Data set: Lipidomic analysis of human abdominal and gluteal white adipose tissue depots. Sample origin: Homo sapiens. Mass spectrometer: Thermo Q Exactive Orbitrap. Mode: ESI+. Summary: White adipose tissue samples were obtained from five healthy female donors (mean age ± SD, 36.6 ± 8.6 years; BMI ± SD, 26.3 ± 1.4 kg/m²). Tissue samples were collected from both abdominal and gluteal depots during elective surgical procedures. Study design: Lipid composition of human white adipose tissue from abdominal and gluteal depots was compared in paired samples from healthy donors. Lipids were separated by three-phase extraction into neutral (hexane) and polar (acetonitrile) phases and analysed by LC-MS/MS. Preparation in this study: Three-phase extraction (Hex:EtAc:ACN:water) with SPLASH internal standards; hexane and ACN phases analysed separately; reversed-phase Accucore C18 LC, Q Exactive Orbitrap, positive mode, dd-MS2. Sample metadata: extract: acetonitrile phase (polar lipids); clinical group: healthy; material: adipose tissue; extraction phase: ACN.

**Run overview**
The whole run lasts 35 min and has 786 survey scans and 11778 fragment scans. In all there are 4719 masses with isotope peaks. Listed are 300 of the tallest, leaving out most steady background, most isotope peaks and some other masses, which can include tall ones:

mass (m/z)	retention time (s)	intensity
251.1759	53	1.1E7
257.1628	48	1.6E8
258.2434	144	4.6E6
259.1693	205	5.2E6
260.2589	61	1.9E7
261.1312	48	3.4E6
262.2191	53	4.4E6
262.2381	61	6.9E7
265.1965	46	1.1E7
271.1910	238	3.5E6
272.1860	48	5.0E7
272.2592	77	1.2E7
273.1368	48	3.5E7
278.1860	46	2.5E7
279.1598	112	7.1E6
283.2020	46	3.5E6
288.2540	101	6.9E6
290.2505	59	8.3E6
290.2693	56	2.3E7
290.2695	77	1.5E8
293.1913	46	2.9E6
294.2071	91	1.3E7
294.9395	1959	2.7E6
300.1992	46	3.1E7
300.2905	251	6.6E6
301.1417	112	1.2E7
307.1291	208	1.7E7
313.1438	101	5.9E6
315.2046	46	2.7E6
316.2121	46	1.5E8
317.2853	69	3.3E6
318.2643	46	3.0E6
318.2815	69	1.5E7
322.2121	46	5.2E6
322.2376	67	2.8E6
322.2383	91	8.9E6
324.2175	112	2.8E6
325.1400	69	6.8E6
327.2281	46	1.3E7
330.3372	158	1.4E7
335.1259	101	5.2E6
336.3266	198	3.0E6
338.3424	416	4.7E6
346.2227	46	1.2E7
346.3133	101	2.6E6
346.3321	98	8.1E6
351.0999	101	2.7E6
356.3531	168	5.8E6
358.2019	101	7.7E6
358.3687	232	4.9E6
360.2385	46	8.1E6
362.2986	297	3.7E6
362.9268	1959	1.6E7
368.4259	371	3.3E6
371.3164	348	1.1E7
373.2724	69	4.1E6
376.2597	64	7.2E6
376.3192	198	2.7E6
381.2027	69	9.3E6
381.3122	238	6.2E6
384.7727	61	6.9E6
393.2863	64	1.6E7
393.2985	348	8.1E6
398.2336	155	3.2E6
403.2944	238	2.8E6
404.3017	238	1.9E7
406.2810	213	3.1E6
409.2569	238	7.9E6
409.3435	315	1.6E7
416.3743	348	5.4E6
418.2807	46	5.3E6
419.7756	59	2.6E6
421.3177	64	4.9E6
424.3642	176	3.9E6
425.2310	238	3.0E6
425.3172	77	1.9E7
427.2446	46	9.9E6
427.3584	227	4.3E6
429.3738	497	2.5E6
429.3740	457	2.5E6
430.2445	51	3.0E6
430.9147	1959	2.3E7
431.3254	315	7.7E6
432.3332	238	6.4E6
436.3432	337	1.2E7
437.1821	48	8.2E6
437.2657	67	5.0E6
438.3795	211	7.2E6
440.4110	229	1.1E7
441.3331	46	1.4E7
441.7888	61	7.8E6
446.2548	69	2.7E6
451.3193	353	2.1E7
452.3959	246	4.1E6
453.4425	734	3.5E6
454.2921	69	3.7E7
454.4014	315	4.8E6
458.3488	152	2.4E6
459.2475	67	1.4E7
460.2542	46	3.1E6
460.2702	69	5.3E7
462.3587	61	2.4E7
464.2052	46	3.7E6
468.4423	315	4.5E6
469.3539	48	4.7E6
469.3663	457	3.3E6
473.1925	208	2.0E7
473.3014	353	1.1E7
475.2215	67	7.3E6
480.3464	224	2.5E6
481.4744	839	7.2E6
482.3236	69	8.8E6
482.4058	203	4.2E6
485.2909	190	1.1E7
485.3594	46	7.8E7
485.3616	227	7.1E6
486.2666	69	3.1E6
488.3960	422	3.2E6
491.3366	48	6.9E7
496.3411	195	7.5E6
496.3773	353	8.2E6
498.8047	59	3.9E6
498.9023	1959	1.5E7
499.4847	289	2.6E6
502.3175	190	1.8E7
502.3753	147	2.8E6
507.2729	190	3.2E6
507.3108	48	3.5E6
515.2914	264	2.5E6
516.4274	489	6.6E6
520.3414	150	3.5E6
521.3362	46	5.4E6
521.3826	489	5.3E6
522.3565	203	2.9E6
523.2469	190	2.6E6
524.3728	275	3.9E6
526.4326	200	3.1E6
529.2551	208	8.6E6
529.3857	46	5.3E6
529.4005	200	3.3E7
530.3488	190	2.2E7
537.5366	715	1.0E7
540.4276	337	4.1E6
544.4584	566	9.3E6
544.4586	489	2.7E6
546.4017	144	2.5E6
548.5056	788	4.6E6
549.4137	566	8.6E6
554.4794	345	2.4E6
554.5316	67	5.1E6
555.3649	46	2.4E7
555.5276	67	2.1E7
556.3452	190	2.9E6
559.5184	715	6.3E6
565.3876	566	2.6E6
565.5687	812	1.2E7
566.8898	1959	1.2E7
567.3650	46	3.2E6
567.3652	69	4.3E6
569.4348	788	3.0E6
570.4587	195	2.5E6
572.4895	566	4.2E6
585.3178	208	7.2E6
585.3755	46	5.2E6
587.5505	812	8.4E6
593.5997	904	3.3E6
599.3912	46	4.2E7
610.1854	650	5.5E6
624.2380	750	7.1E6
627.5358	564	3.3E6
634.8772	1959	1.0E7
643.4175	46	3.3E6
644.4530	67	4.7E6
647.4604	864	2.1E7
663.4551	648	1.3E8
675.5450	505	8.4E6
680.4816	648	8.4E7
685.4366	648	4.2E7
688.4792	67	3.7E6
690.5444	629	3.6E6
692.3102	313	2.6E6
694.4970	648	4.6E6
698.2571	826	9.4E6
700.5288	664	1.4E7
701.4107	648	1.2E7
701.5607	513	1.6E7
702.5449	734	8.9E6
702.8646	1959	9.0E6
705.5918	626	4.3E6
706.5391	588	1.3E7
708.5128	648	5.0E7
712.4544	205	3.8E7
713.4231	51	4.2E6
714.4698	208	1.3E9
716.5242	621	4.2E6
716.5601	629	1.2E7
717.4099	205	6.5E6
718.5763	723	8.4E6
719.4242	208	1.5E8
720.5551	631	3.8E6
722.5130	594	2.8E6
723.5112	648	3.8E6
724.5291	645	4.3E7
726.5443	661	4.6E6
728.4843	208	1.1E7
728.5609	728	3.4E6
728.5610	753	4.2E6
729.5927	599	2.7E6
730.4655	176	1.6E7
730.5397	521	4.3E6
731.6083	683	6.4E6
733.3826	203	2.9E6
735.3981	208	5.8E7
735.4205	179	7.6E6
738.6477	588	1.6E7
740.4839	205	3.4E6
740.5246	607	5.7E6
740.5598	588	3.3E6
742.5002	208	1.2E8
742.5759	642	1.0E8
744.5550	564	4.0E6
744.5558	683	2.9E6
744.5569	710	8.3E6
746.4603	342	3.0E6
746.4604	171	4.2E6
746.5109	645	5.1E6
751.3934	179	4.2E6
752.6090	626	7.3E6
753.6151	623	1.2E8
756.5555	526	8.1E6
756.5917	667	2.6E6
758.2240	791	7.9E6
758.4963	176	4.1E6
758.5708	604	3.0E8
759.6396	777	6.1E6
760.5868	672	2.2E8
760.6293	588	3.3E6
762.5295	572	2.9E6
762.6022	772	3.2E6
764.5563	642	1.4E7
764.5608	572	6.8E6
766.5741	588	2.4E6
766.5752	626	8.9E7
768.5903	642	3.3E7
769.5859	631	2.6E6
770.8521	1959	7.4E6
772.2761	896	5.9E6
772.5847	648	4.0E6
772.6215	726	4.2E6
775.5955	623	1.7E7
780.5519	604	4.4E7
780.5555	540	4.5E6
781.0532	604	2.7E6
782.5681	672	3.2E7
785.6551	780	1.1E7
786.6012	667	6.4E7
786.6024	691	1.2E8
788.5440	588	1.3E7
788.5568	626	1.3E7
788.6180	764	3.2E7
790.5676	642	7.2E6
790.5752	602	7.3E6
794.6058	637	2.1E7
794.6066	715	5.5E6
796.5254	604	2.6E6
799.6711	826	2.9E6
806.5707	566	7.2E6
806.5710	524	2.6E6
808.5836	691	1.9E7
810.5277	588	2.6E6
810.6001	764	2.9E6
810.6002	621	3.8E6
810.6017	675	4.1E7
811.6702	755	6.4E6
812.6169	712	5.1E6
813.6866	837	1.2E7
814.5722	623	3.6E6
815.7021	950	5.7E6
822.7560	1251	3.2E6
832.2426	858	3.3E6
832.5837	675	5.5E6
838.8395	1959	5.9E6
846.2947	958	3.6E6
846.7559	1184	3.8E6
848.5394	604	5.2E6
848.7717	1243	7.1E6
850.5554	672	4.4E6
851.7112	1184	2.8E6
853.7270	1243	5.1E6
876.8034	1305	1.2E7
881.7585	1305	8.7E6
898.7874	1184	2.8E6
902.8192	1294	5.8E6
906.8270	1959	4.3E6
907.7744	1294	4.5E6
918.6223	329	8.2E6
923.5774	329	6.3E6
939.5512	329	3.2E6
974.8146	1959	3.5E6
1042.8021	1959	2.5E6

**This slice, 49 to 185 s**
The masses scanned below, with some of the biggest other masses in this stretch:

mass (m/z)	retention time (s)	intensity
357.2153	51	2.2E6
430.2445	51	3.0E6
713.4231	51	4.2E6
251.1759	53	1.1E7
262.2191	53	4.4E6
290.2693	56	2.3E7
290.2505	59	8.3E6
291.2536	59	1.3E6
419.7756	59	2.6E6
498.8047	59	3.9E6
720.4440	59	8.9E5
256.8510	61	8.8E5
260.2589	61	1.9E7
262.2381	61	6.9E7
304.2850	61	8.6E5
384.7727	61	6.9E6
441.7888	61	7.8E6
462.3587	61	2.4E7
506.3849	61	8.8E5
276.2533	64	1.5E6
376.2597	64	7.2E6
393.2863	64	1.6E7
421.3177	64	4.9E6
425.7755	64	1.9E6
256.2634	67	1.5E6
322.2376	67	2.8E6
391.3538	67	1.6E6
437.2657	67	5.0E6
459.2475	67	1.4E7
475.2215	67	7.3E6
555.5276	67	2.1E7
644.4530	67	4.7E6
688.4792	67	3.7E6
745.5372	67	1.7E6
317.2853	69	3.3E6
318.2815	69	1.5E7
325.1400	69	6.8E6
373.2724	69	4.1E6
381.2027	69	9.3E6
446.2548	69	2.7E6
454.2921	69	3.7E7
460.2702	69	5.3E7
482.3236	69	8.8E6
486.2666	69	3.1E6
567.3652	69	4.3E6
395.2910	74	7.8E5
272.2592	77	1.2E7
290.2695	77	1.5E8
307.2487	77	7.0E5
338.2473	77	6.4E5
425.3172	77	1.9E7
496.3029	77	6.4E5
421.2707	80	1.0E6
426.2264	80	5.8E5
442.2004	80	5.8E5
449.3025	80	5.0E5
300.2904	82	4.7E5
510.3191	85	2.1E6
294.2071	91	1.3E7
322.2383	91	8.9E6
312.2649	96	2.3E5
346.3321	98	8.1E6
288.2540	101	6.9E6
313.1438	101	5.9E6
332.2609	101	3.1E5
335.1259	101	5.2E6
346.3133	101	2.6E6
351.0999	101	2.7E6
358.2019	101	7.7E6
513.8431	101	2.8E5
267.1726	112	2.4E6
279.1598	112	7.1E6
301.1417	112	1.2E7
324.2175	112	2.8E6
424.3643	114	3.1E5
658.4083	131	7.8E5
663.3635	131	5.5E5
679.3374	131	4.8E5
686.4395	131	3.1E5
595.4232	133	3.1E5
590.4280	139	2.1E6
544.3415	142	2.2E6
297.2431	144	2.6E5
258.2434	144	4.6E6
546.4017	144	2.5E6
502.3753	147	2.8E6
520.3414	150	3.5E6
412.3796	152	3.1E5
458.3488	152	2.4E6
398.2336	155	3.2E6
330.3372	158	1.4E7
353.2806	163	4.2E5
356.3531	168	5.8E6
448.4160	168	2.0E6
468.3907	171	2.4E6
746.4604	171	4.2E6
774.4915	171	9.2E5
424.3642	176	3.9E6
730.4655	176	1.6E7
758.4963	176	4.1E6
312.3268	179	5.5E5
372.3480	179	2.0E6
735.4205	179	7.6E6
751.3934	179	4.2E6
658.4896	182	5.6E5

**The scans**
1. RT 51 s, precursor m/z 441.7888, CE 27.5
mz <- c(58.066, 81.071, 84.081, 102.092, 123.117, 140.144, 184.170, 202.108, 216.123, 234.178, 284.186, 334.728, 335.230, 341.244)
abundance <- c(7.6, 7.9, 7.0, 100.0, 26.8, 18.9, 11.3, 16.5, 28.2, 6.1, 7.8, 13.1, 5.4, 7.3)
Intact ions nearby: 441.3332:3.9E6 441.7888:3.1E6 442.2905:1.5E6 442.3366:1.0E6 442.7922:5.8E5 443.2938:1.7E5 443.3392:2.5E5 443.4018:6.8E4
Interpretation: Likely multiply charged ion. Another ion of the same compound would help confirm this. (p = 0.90) The spectrum may be mixed.

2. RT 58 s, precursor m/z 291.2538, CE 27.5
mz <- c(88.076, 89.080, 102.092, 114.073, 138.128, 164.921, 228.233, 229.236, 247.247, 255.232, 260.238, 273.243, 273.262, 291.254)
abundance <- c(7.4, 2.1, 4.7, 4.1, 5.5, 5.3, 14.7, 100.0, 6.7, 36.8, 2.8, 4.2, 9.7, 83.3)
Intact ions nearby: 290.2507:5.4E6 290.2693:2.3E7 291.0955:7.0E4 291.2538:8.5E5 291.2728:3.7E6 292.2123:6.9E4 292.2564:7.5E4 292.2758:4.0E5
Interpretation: Precursor loses 2 H2O to 255.232. By mass alone: 138.128 C9H16N+, 88.076 C4H10NO+. Formula: undetermined. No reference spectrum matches. The spectrum may be mixed.

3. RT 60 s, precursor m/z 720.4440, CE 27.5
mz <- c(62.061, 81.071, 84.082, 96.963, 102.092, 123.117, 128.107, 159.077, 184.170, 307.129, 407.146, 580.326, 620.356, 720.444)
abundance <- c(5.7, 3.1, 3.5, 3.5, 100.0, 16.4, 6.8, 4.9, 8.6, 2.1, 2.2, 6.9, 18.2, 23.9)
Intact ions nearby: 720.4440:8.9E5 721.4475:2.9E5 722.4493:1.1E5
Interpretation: By mass alone: 128.107 C7H14NO+, 123.117 C9H15+, 102.092 C5H12NO+. Formula: undetermined. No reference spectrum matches.

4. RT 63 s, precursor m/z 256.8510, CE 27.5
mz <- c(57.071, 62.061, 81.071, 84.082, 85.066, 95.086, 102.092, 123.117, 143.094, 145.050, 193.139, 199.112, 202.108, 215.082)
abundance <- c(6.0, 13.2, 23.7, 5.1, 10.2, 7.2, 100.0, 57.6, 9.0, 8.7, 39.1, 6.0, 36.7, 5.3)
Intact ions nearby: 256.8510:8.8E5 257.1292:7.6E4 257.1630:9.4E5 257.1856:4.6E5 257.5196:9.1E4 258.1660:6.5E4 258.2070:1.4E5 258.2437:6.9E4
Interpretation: Likely multiply charged ion. Another ion of the same compound would help confirm this. (p = 0.90) The spectrum may be mixed.

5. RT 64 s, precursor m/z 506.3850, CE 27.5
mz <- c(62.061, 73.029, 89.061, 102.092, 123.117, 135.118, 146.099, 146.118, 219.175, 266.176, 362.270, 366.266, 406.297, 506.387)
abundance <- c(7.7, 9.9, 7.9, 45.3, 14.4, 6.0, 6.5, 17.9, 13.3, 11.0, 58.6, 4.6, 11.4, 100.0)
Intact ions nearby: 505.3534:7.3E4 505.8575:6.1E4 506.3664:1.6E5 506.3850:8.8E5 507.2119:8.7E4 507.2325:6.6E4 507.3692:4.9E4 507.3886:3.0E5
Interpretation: Best ion formula, uncertain: C30H52NO5+. (p = 0.53).
Peaks: 506.387: C30H52NO5+ (precursor); 406.297: C24H40NO4+; 366.266: C21H36NO4+; 362.270: C22H36NO3+; 266.176: C15H24NO3+; 219.175: C15H23O+; 146.118: C7H16NO2+; 135.118: C10H15+; 123.117: C9H15+; 102.092: C5H12NO+; 73.029: C3H5O2+; 62.061: C2H8NO+

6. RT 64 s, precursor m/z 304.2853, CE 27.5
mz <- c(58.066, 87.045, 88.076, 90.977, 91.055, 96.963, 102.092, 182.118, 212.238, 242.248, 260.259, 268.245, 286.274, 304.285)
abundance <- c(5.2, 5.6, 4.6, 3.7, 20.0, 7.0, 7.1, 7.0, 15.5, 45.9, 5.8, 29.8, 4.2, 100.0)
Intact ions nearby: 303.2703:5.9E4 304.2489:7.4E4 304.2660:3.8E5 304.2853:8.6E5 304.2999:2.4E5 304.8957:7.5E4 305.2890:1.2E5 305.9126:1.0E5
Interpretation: Best ion formula, uncertain: C17H38NO3+. (p = 0.59).
Peaks: 304.285: C17H38NO3+ (precursor); 260.259: C15H34NO2+ (C2H4O lost); 242.248: C15H32NO+ (C2H6O2 lost); 212.238: C14H30N+ (C3H8O3 lost); 102.092: C5H12NO+; 91.055: C7H7+; 88.076: C4H10NO+; 87.045: C4H7O2+; 58.066: C3H8N+

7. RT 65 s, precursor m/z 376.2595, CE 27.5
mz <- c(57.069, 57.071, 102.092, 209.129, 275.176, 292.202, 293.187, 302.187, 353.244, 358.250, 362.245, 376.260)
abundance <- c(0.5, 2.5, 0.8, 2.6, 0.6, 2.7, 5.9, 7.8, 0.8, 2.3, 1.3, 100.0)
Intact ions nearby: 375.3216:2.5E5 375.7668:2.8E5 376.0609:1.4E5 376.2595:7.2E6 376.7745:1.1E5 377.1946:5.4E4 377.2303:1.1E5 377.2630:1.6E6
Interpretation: [M+H]+ of C21H33N3O3, probably CC(C)(C)C(=O)Nc1cc(NC(=O)C(C)(C)C)cc(NC(=O)C(C)(C)C)c1. (p = 0.75).
Possible structures for C21H33N3O3 [M+H]+ (probability): CC(C)(C)C(=O)Nc1cc(NC(=O)C(C)(C)C)cc(NC(=O)C(C)(C)C)c1: 0.75; not listed: 0.25
Peaks: 376.260: C21H34N3O3+ (precursor); 362.245: C20H32N3O3+ (CH2 lost); 358.250: C21H32N3O2+ (H2O lost); 302.187: C17H24N3O2+ (C4H10O lost); 293.187: C16H25N2O3+ (C5H9N lost); 292.202: C16H26N3O2+ (C5H8O lost); 275.176: C16H23N2O2+; 209.129: C11H17N2O2+; 102.092: C5H12NO+; 57.071: C4H9+

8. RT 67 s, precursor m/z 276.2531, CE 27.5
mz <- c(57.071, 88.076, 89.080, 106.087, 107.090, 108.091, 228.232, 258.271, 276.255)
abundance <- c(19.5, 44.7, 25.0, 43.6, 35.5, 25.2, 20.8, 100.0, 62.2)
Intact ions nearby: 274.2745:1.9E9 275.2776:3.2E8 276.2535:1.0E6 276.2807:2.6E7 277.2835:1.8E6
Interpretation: By mass alone: 106.087 C4H12NO2+, 88.076 C4H10NO+. Formula: undetermined. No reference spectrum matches. The spectrum may be mixed.

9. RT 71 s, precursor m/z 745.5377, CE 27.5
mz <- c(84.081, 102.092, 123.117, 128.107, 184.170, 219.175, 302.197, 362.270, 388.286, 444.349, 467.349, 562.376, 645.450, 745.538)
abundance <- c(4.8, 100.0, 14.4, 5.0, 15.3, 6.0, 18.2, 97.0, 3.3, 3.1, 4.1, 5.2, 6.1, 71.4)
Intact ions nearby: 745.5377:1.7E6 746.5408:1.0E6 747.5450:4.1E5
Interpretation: Ion C43H73N2O8+, likely [M+H]+ of C43H72N2O8; structure open. (p = 0.74).
Possible structures for C43H72N2O8 [M+H]+ (probability): CC(C)(C)c1cc(CCC(=O)OCCN2C(C)(C)CC(OC(=O)CCC(=O)OC3CC(C)(C)N(CCO)C(C)(C)C3)CC2(C)C)cc(C(C)(C)C)c1O (in silico): 0.16; not listed: 0.84
Peaks: 745.538: C43H73N2O8+ (precursor); 645.450: C37H61N2O7+; 562.376: C32H52NO7+; 467.349: C26H47N2O5+; 362.270: C22H36NO3+; 302.197: C15H28NO5+; 219.175: C15H23O+; 184.170: C11H22NO+; 128.107: C7H14NO+; 123.117: C9H15+; 102.092: C5H12NO+; 84.081: C5H10N+

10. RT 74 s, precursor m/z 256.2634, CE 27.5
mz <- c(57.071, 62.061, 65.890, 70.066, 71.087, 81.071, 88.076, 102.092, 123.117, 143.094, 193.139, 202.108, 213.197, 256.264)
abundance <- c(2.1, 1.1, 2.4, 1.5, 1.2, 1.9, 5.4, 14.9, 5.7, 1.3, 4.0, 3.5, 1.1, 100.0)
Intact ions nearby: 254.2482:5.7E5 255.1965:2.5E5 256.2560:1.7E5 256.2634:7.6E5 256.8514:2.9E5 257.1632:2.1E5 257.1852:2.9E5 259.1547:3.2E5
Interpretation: Ion C16H34NO+, likely [M+H]+ of C16H33NO; structure open. (p = 0.81).
Peaks: 256.264: C16H34NO+ (precursor); 123.117: C9H15+; 102.092: C5H12NO+; 88.076: C4H10NO+; 81.071: C6H9+; 71.087: C5H11+; 70.066: C4H8N+; 62.061: C2H8NO+; 57.071: C4H9+

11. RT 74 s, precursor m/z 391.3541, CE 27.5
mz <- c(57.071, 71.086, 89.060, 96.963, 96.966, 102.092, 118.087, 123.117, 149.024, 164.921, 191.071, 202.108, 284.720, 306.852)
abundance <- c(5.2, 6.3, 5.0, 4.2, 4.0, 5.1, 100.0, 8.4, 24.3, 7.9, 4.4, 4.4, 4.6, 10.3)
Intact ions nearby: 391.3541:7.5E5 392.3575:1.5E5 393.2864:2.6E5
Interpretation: By mass alone: 123.117 C9H15+, 118.087 C5H12NO2+, 102.092 C5H12NO+. Formula candidates: C21H47N2O4+, score 0.37. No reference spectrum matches.

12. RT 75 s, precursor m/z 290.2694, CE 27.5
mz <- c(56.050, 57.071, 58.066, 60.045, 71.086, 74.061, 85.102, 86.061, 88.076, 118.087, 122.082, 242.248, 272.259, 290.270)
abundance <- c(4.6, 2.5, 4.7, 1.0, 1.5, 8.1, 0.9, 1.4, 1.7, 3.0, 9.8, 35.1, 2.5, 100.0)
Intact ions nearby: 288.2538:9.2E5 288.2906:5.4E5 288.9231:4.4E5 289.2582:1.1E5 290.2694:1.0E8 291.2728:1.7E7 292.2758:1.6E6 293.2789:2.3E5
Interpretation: Ion C16H36NO3+, likely [M+H]+ of C16H35NO3; structure open. (p = 0.90). Class: Organonitrogen compounds.
Possible structures for C16H35NO3 [M+H]+ (probability): N,N-bis(2-hydroxyethyl)dodecan-1-amine oxide, CCCCCCCCCCCC[N+]([O-])(CCO)CCO: 0.49; not listed: 0.51
Peaks: 290.270: C16H36NO3+ (precursor); 272.259: C16H34NO2+ (H2O lost); 242.248: C15H32NO+ (CH4O2 lost); 122.082: C4H12NO3+; 118.087: C5H12NO2+; 88.076: C4H10NO+; 86.061: C4H8NO+; 74.061: C3H8NO+; 71.086: C5H11+; 58.066: C3H8N+; 57.071: C4H9+; 56.050: C3H6N+

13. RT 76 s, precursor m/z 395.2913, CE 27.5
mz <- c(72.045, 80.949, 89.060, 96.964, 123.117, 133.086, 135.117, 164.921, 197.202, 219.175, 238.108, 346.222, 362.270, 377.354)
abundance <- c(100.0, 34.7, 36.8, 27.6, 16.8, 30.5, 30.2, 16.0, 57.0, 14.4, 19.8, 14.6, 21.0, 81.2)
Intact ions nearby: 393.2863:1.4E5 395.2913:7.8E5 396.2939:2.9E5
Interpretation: By mass alone: 135.117 C10H15+, 133.086 C6H13O3+, 123.117 C9H15+, 89.060 C4H9O2+. Often a marker: 133.086 (polyethylene glycol unit), 89.060 (polyethylene glycol unit); isomers are possible. Formula: undetermined. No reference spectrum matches.

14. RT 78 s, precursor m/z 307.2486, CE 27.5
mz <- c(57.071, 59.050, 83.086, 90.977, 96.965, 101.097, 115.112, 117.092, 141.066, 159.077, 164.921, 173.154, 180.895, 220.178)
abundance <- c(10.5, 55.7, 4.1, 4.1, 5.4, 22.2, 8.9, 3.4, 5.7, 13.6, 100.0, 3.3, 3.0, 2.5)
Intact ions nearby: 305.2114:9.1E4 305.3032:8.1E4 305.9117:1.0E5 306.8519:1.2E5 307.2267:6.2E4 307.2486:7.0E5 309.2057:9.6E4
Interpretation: Ion C16H35O5+, likely [M+H]+ of C16H34O5; structure open. Some main peaks are unassigned, so the spectrum may be mixed.

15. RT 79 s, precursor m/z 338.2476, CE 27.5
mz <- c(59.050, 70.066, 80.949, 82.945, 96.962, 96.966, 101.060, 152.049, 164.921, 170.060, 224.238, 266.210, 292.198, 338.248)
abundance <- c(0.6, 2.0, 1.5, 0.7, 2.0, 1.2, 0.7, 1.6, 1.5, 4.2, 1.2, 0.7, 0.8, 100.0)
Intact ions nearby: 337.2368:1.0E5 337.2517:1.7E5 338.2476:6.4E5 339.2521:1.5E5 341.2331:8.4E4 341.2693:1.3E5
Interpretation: By mass alone: 101.060 C5H9O2+. Formula: undetermined. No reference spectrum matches.

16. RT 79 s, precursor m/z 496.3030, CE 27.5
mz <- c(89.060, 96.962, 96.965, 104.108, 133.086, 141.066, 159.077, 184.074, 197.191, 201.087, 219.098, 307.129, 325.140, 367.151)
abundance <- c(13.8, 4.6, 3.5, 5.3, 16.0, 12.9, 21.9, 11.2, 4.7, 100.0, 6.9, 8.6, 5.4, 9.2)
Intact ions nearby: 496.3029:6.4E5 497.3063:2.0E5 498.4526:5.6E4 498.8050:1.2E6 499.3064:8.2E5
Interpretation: Formula candidates: C25H42N3O7+, score 0.55. The first would be C25H41N3O7 as [M+H]+. If C25H42N3O7+: fragment formulas: 367.151 C17H23N2O7+, 325.140 C15H21N2O6+, 307.129 C15H19N2O5+, 219.098 C8H15N2O5+, 201.087 C8H13N2O4+, 197.191 C13H25O+, 159.077 C6H11N2O3+, 141.066 C6H9N2O2+, 104.108 C5H14NO+. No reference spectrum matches.

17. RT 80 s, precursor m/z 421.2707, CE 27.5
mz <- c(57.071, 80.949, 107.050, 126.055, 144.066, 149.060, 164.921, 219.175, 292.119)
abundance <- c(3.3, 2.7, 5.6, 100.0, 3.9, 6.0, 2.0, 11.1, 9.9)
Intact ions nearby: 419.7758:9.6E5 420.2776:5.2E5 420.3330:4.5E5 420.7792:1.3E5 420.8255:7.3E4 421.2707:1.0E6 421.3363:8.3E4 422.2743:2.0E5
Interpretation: Ion C23H37N2O5+, likely [M+NH4]+ of C23H33NO5; structure open. (p = 0.87).
Possible structures for C23H33NO5 [M+NH4]+ (probability): CC(C)(C)c1cc(CCC(=O)OCCN2C(=O)CCC2=O)cc(C(C)(C)C)c1O (in silico): 0.20; not listed: 0.80
Peaks: 292.119: C15H18NO5+; 219.175: C15H23O+; 149.060: C9H9O2+; 126.055: C6H8NO2+; 107.050: C7H7O+

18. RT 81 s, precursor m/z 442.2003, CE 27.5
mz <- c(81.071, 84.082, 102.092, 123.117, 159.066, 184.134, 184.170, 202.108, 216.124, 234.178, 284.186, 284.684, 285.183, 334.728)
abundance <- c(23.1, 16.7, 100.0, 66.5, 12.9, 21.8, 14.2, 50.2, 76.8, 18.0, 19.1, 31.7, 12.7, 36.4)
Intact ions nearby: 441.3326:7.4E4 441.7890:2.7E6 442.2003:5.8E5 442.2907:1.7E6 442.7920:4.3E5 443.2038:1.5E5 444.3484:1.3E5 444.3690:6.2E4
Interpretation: Elutes with scan 17, and together they fit one molecule, C23H33NO5, as [M+NH4]+ there and [M+K]+ here. That would make the ion C23H33KNO5+.
Peaks: 284.186: C15H26NO4+; 216.124: C10H18NO4+; 202.108: C9H16NO4+; 184.170: C11H22NO+; 184.134: C10H18NO2+; 159.066: C7H11O4+; 123.117: C9H15+; 102.092: C5H12NO+; 84.082: C5H10N+; 81.071: C6H9+

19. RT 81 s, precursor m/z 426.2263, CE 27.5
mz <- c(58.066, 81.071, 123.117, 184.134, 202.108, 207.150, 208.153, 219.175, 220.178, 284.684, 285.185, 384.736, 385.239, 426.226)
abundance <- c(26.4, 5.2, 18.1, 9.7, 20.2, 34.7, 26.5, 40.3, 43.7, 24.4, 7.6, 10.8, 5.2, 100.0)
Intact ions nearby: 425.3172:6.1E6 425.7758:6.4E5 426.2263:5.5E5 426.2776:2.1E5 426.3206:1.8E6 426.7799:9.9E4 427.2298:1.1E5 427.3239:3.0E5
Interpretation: Appears at about the same time as scan 17, and the two masses fit one molecule, C23H33NO5, as [M+NH4]+ there and [M+Na]+ here. The ion is then C23H33NNaO5+.

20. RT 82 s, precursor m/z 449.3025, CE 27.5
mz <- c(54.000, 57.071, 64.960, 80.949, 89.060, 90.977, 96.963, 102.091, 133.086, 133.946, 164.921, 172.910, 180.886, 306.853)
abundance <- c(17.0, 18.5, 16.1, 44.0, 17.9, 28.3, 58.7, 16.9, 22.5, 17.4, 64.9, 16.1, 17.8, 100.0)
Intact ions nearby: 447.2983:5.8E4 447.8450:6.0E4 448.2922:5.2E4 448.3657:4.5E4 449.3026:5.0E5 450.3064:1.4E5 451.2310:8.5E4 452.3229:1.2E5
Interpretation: Best ion formula, uncertain: C28H42NaO3+. Another ion of the same compound would help confirm this. Some main peaks are unassigned, so the spectrum may be mixed.

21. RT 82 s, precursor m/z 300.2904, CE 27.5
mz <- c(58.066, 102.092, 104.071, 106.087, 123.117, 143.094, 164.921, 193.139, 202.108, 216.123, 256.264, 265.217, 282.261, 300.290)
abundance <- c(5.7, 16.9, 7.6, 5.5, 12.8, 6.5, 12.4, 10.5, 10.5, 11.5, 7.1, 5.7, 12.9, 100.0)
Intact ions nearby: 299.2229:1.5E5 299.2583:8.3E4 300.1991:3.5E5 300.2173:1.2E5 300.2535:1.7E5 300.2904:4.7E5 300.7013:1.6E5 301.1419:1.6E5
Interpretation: Composition C18H38NO2+; not identified further. The spectrum may be mixed.

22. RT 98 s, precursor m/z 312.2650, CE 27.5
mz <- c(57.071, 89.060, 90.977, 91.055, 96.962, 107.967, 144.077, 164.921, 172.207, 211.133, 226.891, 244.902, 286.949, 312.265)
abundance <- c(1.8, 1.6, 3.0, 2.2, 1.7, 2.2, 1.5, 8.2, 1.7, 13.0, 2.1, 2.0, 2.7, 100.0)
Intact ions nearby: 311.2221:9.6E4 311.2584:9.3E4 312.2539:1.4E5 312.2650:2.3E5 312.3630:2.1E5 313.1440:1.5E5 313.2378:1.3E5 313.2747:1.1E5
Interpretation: By mass alone: 172.207 C11H26N+, 144.077 C5H10N3O2+, 91.055 C7H7+, 89.060 C4H9O2+. Often a marker: 91.055 (benzyl or tropylium); isomers are possible. Formula: undetermined. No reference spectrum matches. The spectrum may be mixed.

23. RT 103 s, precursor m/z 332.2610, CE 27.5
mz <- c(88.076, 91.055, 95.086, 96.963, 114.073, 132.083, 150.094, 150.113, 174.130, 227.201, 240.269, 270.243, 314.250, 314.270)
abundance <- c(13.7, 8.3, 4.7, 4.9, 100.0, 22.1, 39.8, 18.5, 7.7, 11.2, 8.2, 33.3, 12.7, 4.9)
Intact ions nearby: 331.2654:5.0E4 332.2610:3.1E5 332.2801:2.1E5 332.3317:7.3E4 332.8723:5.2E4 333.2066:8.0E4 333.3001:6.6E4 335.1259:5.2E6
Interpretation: Precursor loses H2O to 314.250. By mass alone: 91.055 C7H7+, 88.076 C4H10NO+. Formula: undetermined. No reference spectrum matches.

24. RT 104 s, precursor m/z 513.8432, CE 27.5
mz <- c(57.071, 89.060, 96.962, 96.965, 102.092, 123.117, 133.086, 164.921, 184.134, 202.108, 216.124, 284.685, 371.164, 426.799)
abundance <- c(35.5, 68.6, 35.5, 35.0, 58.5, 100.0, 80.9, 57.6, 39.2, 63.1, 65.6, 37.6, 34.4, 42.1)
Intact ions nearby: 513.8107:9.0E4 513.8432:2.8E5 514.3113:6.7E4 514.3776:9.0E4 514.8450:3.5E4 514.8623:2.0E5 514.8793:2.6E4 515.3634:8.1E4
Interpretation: By mass alone: 133.086 C6H13O3+, 123.117 C9H15+, 102.092 C5H12NO+, 89.060 C4H9O2+. Often a marker: 133.086 (polyethylene glycol unit), 89.060 (polyethylene glycol unit); isomers are possible. Formula: undetermined. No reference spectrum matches.

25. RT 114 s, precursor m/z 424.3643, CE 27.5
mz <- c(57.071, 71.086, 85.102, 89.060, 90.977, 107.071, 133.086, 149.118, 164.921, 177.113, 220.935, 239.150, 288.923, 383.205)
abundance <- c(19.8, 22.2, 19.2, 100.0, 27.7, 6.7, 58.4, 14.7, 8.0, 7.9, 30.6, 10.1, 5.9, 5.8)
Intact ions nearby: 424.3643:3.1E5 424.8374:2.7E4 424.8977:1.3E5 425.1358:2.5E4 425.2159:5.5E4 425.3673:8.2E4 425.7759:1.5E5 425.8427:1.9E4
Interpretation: [M+NH4]+ of C22H46O6; probably Laureth-5, CCCCCCCCCCCCOCCOCCOCCOCCOCCO or a near isomer. (p = 0.90). Class: Organooxygen compounds.
Possible structures for C22H46O6 [M+NH4]+ (probability): Laureth-5, CCCCCCCCCCCCOCCOCCOCCOCCOCCO: 0.30; CCCCCCCCCCC(C)OCCOCCOCCOCCOCCO: 0.11; not listed: 0.59
Peaks: 239.150: C10H23O6+; 149.118: C7H17O3+; 107.071: C4H11O3+; 85.102: C6H13+; 71.086: C5H11+; 57.071: C4H9+

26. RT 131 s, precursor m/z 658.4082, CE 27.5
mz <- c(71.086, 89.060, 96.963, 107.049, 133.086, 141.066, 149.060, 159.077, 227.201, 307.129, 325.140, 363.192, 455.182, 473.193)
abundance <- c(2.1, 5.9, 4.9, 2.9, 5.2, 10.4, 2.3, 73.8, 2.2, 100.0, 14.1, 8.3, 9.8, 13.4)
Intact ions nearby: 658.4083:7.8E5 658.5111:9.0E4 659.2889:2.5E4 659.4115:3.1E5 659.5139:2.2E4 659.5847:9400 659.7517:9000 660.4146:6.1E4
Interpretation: [M+NH4]+ of C36H52N2O8; a weak lead is CCc1cc(CCC(=O)OCCNC(=O)C(=O)NCCOC(=O)CCc2cc(CC)c(O)c(C(C)(C)C)c2)cc(C(C)(C)C)c1O or something close to it. (p = 0.51). Class: Carboxylic acids and derivatives.
Peaks: 473.193: C24H29N2O8+; 363.192: C19H27N2O5+; 325.140: C15H21N2O6+; 307.129: C15H19N2O5+; 159.077: C6H11N2O3+; 141.066: C6H9N2O2+

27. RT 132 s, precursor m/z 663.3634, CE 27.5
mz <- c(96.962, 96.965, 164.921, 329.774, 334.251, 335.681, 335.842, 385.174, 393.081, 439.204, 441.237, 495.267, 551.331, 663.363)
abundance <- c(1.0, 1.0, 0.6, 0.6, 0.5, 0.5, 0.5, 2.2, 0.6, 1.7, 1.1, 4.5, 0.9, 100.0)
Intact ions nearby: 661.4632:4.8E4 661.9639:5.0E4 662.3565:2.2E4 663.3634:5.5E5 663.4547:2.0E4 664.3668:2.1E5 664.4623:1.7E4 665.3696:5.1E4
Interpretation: Comes out with scan 26, and the two masses fit one molecule, C36H52N2O8, as [M+NH4]+ there and [M+Na]+ here. That would make the ion C36H52N2NaO8+.

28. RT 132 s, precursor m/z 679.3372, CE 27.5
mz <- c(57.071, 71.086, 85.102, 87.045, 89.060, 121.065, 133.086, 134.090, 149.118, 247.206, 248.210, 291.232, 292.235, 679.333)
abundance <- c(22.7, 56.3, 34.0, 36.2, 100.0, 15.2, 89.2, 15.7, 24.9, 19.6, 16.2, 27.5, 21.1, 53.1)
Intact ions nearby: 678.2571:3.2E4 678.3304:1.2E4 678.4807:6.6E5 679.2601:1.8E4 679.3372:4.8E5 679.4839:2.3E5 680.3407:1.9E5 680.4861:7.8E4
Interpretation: Comes out with scan 26, and together they fit one molecule, C36H52N2O8, as [M+NH4]+ there and [M+K]+ here. Without that clue: By mass alone: 149.118 C7H17O3+, 133.086 C6H13O3+, 121.065 C8H9O+, 89.060 C4H9O2+, 87.045 C4H7O2+, 85.102 C6H13+. Often a marker: 133.086 (polyethylene glycol unit), 89.060 (polyethylene glycol unit); isomers are possible. Formula: undetermined. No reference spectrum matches.

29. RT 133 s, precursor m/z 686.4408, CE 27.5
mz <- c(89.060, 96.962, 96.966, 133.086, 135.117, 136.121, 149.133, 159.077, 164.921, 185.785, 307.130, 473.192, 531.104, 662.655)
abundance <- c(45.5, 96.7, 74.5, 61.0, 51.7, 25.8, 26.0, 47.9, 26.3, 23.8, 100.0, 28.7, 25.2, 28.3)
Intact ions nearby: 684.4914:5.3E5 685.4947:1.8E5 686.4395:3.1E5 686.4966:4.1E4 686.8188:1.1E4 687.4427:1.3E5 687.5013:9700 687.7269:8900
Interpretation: By mass alone: 159.077 C6H11N2O3+, 149.133 C11H17+, 135.117 C10H15+, 133.086 C6H13O3+, 89.060 C4H9O2+. Often a marker: 133.086 (polyethylene glycol unit), 89.060 (polyethylene glycol unit); isomers are possible. Formula: undetermined. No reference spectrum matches.

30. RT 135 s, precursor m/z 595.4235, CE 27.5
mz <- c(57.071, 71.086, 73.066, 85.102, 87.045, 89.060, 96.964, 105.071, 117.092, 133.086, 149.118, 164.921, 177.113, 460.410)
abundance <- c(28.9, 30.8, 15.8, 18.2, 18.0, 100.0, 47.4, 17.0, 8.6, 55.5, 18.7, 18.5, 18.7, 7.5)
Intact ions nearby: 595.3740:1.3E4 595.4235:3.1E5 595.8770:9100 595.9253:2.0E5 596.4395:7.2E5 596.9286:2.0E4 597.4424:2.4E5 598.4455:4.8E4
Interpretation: By mass alone: 149.118 C7H17O3+, 133.086 C6H13O3+, 117.092 C6H13O2+, 105.071 C8H9+, 89.060 C4H9O2+, 87.045 C4H7O2+, 85.102 C6H13+. Often a marker: 133.086 (polyethylene glycol unit), 89.060 (polyethylene glycol unit); isomers are possible. Formula: undetermined. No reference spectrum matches.

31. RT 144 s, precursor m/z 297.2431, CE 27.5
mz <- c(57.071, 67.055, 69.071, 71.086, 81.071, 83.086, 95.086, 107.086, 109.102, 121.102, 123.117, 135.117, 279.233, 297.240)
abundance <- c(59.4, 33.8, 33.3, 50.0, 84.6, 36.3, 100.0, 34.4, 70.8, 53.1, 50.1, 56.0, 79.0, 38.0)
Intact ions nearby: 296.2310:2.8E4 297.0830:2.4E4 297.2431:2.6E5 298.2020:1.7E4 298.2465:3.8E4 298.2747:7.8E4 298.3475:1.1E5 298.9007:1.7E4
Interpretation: Tentatively the lipid FA 18:2;O (C18H32O3, [M+H]+). (p = 0.53).
Peaks: 297.240: C18H33O3+ (precursor); 279.233: C18H31O2+ (H2O lost); 135.117: C10H15+; 123.117: C9H15+; 121.102: C9H13+; 109.102: C8H13+; 107.086: C8H11+; 95.086: C7H11+; 83.086: C6H11+; 81.071: C6H9+; 71.086: C5H11+; 69.071: C5H9+; 67.055: C5H7+; 57.071: C4H9+

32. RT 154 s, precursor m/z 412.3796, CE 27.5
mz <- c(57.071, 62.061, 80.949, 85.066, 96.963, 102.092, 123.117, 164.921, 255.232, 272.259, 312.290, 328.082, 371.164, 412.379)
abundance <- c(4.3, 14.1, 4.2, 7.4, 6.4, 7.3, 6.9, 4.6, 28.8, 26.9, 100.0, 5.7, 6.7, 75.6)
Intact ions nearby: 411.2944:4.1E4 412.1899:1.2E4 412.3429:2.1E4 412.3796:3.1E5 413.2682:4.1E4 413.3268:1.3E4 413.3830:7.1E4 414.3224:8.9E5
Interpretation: Ion C25H50NO3+, likely [M+H]+ of C25H49NO3; structure open. (p = 0.87). Class: Fatty Acyls.
Possible structures for C25H49NO3 [M+H]+ (probability): CCCCCCCCCCCCCC(=O)OCCN1C(C)(C)CC(O)CC1(C)C (in silico): 0.18; not listed: 0.82
Peaks: 412.379: C25H50NO3+ (precursor); 312.290: C19H38NO2+; 272.259: C16H34NO2+; 255.232: C16H31O2+; 123.117: C9H15+; 102.092: C5H12NO+; 85.066: C5H9O+; 62.061: C2H8NO+; 57.071: C4H9+

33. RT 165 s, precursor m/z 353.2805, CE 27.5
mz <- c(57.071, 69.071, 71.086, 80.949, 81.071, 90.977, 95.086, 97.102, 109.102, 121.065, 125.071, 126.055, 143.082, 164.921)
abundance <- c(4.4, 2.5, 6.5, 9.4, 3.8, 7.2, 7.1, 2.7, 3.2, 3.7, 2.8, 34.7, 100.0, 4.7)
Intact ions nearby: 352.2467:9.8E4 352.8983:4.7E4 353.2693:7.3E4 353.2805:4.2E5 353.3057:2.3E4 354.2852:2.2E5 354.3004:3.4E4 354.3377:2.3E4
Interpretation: By mass alone: 143.082 C6H11N2O2+, 126.055 C6H8NO2+, 95.086 C7H11+. Formula: undetermined. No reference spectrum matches.

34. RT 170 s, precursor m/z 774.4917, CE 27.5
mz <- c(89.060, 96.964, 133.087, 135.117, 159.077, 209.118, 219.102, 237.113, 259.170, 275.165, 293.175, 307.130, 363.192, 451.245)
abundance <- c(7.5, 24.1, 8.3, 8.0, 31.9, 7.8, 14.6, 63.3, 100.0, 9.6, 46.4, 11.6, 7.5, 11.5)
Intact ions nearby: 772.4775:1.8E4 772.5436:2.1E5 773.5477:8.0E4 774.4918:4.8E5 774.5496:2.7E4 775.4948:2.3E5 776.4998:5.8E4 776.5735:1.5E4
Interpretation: By mass alone: 159.077 C6H11N2O3+, 135.117 C10H15+, 133.087 C6H13O3+, 89.060 C4H9O2+. Formula: undetermined. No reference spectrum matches.

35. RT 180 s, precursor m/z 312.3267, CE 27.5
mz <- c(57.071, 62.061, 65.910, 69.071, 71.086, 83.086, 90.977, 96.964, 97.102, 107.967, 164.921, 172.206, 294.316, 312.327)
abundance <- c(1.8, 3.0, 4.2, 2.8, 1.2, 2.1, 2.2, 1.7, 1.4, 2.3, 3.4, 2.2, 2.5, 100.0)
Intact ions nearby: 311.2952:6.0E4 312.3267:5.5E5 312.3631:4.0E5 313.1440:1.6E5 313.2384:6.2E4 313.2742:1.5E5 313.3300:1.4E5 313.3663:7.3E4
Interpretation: Ion C20H42NO+, likely [M+H]+ of C20H41NO; structure open. (p = 0.82) The spectrum may be mixed.
Possible structures for C20H41NO [M+H]+ (probability): 2-[[(Z)-octadec-9-enyl]amino]ethanol, CCCCCCCCC=CCCCCCCCCNCCO: 0.47; not listed: 0.53
Peaks: 312.327: C20H42NO+ (precursor); 294.316: C20H40N+ (H2O lost); 172.206: C11H26N+; 97.102: C7H13+; 83.086: C6H11+; 71.086: C5H11+; 69.071: C5H9+; 62.061: C2H8NO+; 57.071: C4H9+

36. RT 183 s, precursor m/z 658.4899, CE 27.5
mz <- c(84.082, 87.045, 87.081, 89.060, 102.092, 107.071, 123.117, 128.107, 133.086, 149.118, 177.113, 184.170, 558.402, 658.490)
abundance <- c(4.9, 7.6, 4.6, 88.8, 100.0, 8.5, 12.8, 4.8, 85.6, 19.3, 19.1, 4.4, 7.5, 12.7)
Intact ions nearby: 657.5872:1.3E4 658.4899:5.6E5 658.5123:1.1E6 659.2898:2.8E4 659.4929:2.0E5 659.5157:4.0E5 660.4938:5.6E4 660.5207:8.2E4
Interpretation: Best ion formula, uncertain: C36H68NO9+. The call may need more than this one scan. (p = 0.65) The spectrum may be mixed.
Peaks: 658.490: C36H68NO9+ (precursor); 558.402: C30H56NO8+; 184.170: C11H22NO+; 149.118: C7H17O3+; 123.117: C9H15+; 107.071: C4H11O3+; 87.081: C5H11O+; 87.045: C4H7O2+

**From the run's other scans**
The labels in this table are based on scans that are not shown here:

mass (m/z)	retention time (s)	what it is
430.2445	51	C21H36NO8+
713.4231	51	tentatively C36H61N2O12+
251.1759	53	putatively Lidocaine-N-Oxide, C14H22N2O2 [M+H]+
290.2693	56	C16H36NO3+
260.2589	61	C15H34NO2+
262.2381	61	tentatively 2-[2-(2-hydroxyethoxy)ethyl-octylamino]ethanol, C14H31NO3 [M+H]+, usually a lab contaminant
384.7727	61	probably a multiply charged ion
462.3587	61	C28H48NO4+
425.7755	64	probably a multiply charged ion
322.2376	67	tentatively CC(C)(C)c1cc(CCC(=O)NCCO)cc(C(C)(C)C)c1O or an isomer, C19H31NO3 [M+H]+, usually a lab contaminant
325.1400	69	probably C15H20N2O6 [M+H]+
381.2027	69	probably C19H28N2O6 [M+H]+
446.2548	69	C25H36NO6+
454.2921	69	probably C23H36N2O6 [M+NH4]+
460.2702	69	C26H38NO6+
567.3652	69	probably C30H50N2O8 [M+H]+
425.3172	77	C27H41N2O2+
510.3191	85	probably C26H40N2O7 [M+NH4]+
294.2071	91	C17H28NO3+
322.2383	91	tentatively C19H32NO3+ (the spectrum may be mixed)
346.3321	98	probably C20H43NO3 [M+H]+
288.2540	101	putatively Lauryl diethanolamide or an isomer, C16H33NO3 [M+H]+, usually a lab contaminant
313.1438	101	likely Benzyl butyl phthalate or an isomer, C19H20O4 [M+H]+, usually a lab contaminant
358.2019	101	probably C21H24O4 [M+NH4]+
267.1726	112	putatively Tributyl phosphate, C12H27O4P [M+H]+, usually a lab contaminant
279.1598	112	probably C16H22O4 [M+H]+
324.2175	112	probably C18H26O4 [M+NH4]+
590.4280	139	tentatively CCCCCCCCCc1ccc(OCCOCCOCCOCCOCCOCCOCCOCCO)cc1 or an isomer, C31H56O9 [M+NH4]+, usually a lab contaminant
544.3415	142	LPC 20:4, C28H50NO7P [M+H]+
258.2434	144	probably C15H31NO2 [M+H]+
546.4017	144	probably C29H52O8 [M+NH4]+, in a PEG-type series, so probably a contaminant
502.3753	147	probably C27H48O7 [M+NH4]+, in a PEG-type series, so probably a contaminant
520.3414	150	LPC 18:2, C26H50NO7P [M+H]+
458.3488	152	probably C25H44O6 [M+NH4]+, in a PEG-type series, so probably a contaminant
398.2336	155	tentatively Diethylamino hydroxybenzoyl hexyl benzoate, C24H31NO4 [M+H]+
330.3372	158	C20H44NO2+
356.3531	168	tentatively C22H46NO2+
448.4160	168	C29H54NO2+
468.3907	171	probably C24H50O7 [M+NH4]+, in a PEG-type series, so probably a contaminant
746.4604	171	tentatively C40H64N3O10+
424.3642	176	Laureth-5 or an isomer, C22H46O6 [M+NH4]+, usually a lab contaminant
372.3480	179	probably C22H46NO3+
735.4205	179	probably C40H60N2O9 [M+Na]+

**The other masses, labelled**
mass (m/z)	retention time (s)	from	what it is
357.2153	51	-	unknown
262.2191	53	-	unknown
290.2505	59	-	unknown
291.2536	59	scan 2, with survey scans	probably an isotope peak of 290.2505
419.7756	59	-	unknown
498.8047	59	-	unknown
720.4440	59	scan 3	unknown
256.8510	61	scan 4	probably a multiply charged ion
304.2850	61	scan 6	tentatively C17H38NO3+
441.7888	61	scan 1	probably a multiply charged ion
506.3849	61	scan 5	tentatively C30H52NO5+
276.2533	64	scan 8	unknown
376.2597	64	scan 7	likely CC(C)(C)C(=O)Nc1cc(NC(=O)C(C)(C)C)cc(NC(=O)C(C)(C)C)c1, C21H33N3O3 [M+H]+, usually a lab contaminant
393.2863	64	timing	probably [M+NH4]+ of the molecule that gives 376.2597 (C21H33N3O3), usually a lab contaminant
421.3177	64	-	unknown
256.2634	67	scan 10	probably C16H33NO [M+H]+
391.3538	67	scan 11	unknown
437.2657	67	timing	probably [M+H]+ of the molecule that gives 454.2921 (C23H36N2O6)
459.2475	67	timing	probably [M+Na]+ of the molecule that gives 454.2921 (C23H36N2O6)
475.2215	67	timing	probably [M+K]+ of the molecule that gives 454.2921 (C23H36N2O6)
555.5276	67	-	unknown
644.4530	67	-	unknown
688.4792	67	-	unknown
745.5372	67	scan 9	probably C43H72N2O8 [M+H]+
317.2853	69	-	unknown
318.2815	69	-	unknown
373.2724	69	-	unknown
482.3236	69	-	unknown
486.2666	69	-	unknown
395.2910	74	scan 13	unknown
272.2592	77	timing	probably [M+H-H2O]+ of the molecule that gives 290.2695 (C16H35NO3)
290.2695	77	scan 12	probably C16H35NO3 [M+H]+
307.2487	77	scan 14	probably C16H34O5 [M+H]+ (the spectrum may be mixed)
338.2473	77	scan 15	unknown
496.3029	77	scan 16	unknown
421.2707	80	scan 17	probably C23H33NO5 [M+NH4]+
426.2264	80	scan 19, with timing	probably [M+Na]+ of the molecule that gives 421.2707 (C23H33NO5)
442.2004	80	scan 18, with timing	probably [M+K]+ of the molecule that gives 421.2707 (C23H33NO5)
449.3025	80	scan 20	tentatively C28H42NaO3+ (the spectrum may be mixed)
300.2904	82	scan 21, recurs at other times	probably C18H38NO2+ (the spectrum may be mixed) (perhaps background, or a peak's tail)
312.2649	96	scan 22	unknown
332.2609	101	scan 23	unknown
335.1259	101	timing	probably [M+Na]+ of the molecule that gives 313.1438 (likely Benzyl butyl phthalate or an isomer), usually a lab contaminant
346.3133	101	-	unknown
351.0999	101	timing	probably [M+K]+ of the molecule that gives 313.1438 (likely Benzyl butyl phthalate or an isomer), usually a lab contaminant
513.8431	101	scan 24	unknown
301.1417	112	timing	probably [M+Na]+ of the molecule that gives 279.1598 (C16H22O4)
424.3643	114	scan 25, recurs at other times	likely Laureth-5 or an isomer, C22H46O6 [M+NH4]+, usually a lab contaminant (perhaps background, or a peak's tail)
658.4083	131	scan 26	tentatively CCc1cc(CCC(=O)OCCNC(=O)C(=O)NCCOC(=O)CCc2cc(CC)c(O)c(C(C)(C)C)c2)cc(C(C)(C)C)c1O or an isomer, C36H52N2O8 [M+NH4]+, usually a lab contaminant
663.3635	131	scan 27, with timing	probably [M+Na]+ of the molecule that gives 658.4083 (C36H52N2O8), usually a lab contaminant
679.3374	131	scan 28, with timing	probably [M+K]+ of the molecule that gives 658.4083 (C36H52N2O8), usually a lab contaminant
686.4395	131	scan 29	unknown
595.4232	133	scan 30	unknown
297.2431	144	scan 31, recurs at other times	tentatively FA 18:2;O, C18H32O3 [M+H]+ (perhaps background, or a peak's tail)
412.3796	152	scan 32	probably C25H49NO3 [M+H]+
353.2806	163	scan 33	unknown
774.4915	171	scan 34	unknown
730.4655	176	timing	probably [M+NH4]+ of the molecule that gives 735.4205 (C40H60N2O9)
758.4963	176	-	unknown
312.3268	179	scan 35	probably C20H41NO [M+H]+ (the spectrum may be mixed)
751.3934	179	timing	probably [M+K]+ of the molecule that gives 735.4205 (C40H60N2O9)
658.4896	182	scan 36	tentatively C36H68NO9+ (the spectrum may be mixed)

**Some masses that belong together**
- At 64 s, 2 masses probably come from one molecule, likely CC(C)(C)C(=O)Nc1cc(NC(=O)C(C)(C)C)cc(NC(=O)C(C)(C)C)c1 (C21H33N3O3), usually a lab contaminant: 376.2597 [M+H]+ and 393.2863 [M+NH4]+.
- At 69 s, 4 masses probably come from one molecule, C23H36N2O6: 454.2921 [M+NH4]+, 437.2657 [M+H]+, 459.2475 [M+Na]+ and 475.2215 [M+K]+.
- At 77 s, 2 masses probably come from one molecule, C16H35NO3: 290.2695 [M+H]+ and 272.2592 [M+H-H2O]+.
- At 80 s, 3 masses probably come from one molecule, C23H33NO5: 421.2707 [M+NH4]+, 426.2264 [M+Na]+ and 442.2004 [M+K]+.
- At 101 s, 3 masses probably come from one molecule, likely Benzyl butyl phthalate or an isomer (C19H20O4), usually a lab contaminant: 313.1438 [M+H]+, 335.1259 [M+Na]+ and 351.0999 [M+K]+.
- At 112 s, 2 masses probably come from one molecule, C16H22O4: 279.1598 [M+H]+ and 301.1417 [M+Na]+.
- At 131 s, 3 masses probably come from one molecule, tentatively CCc1cc(CCC(=O)OCCNC(=O)C(=O)NCCOC(=O)CCc2cc(CC)c(O)c(C(C)(C)C)c2)cc(C(C)(C)C)c1O or an isomer (C36H52N2O8), usually a lab contaminant: 658.4083 [M+NH4]+, 663.3635 [M+Na]+ and 679.3374 [M+K]+.
- At 179 s, 3 masses probably come from one molecule, C40H60N2O9: 735.4205 [M+Na]+, 730.4655 [M+NH4]+ and 751.3934 [M+K]+.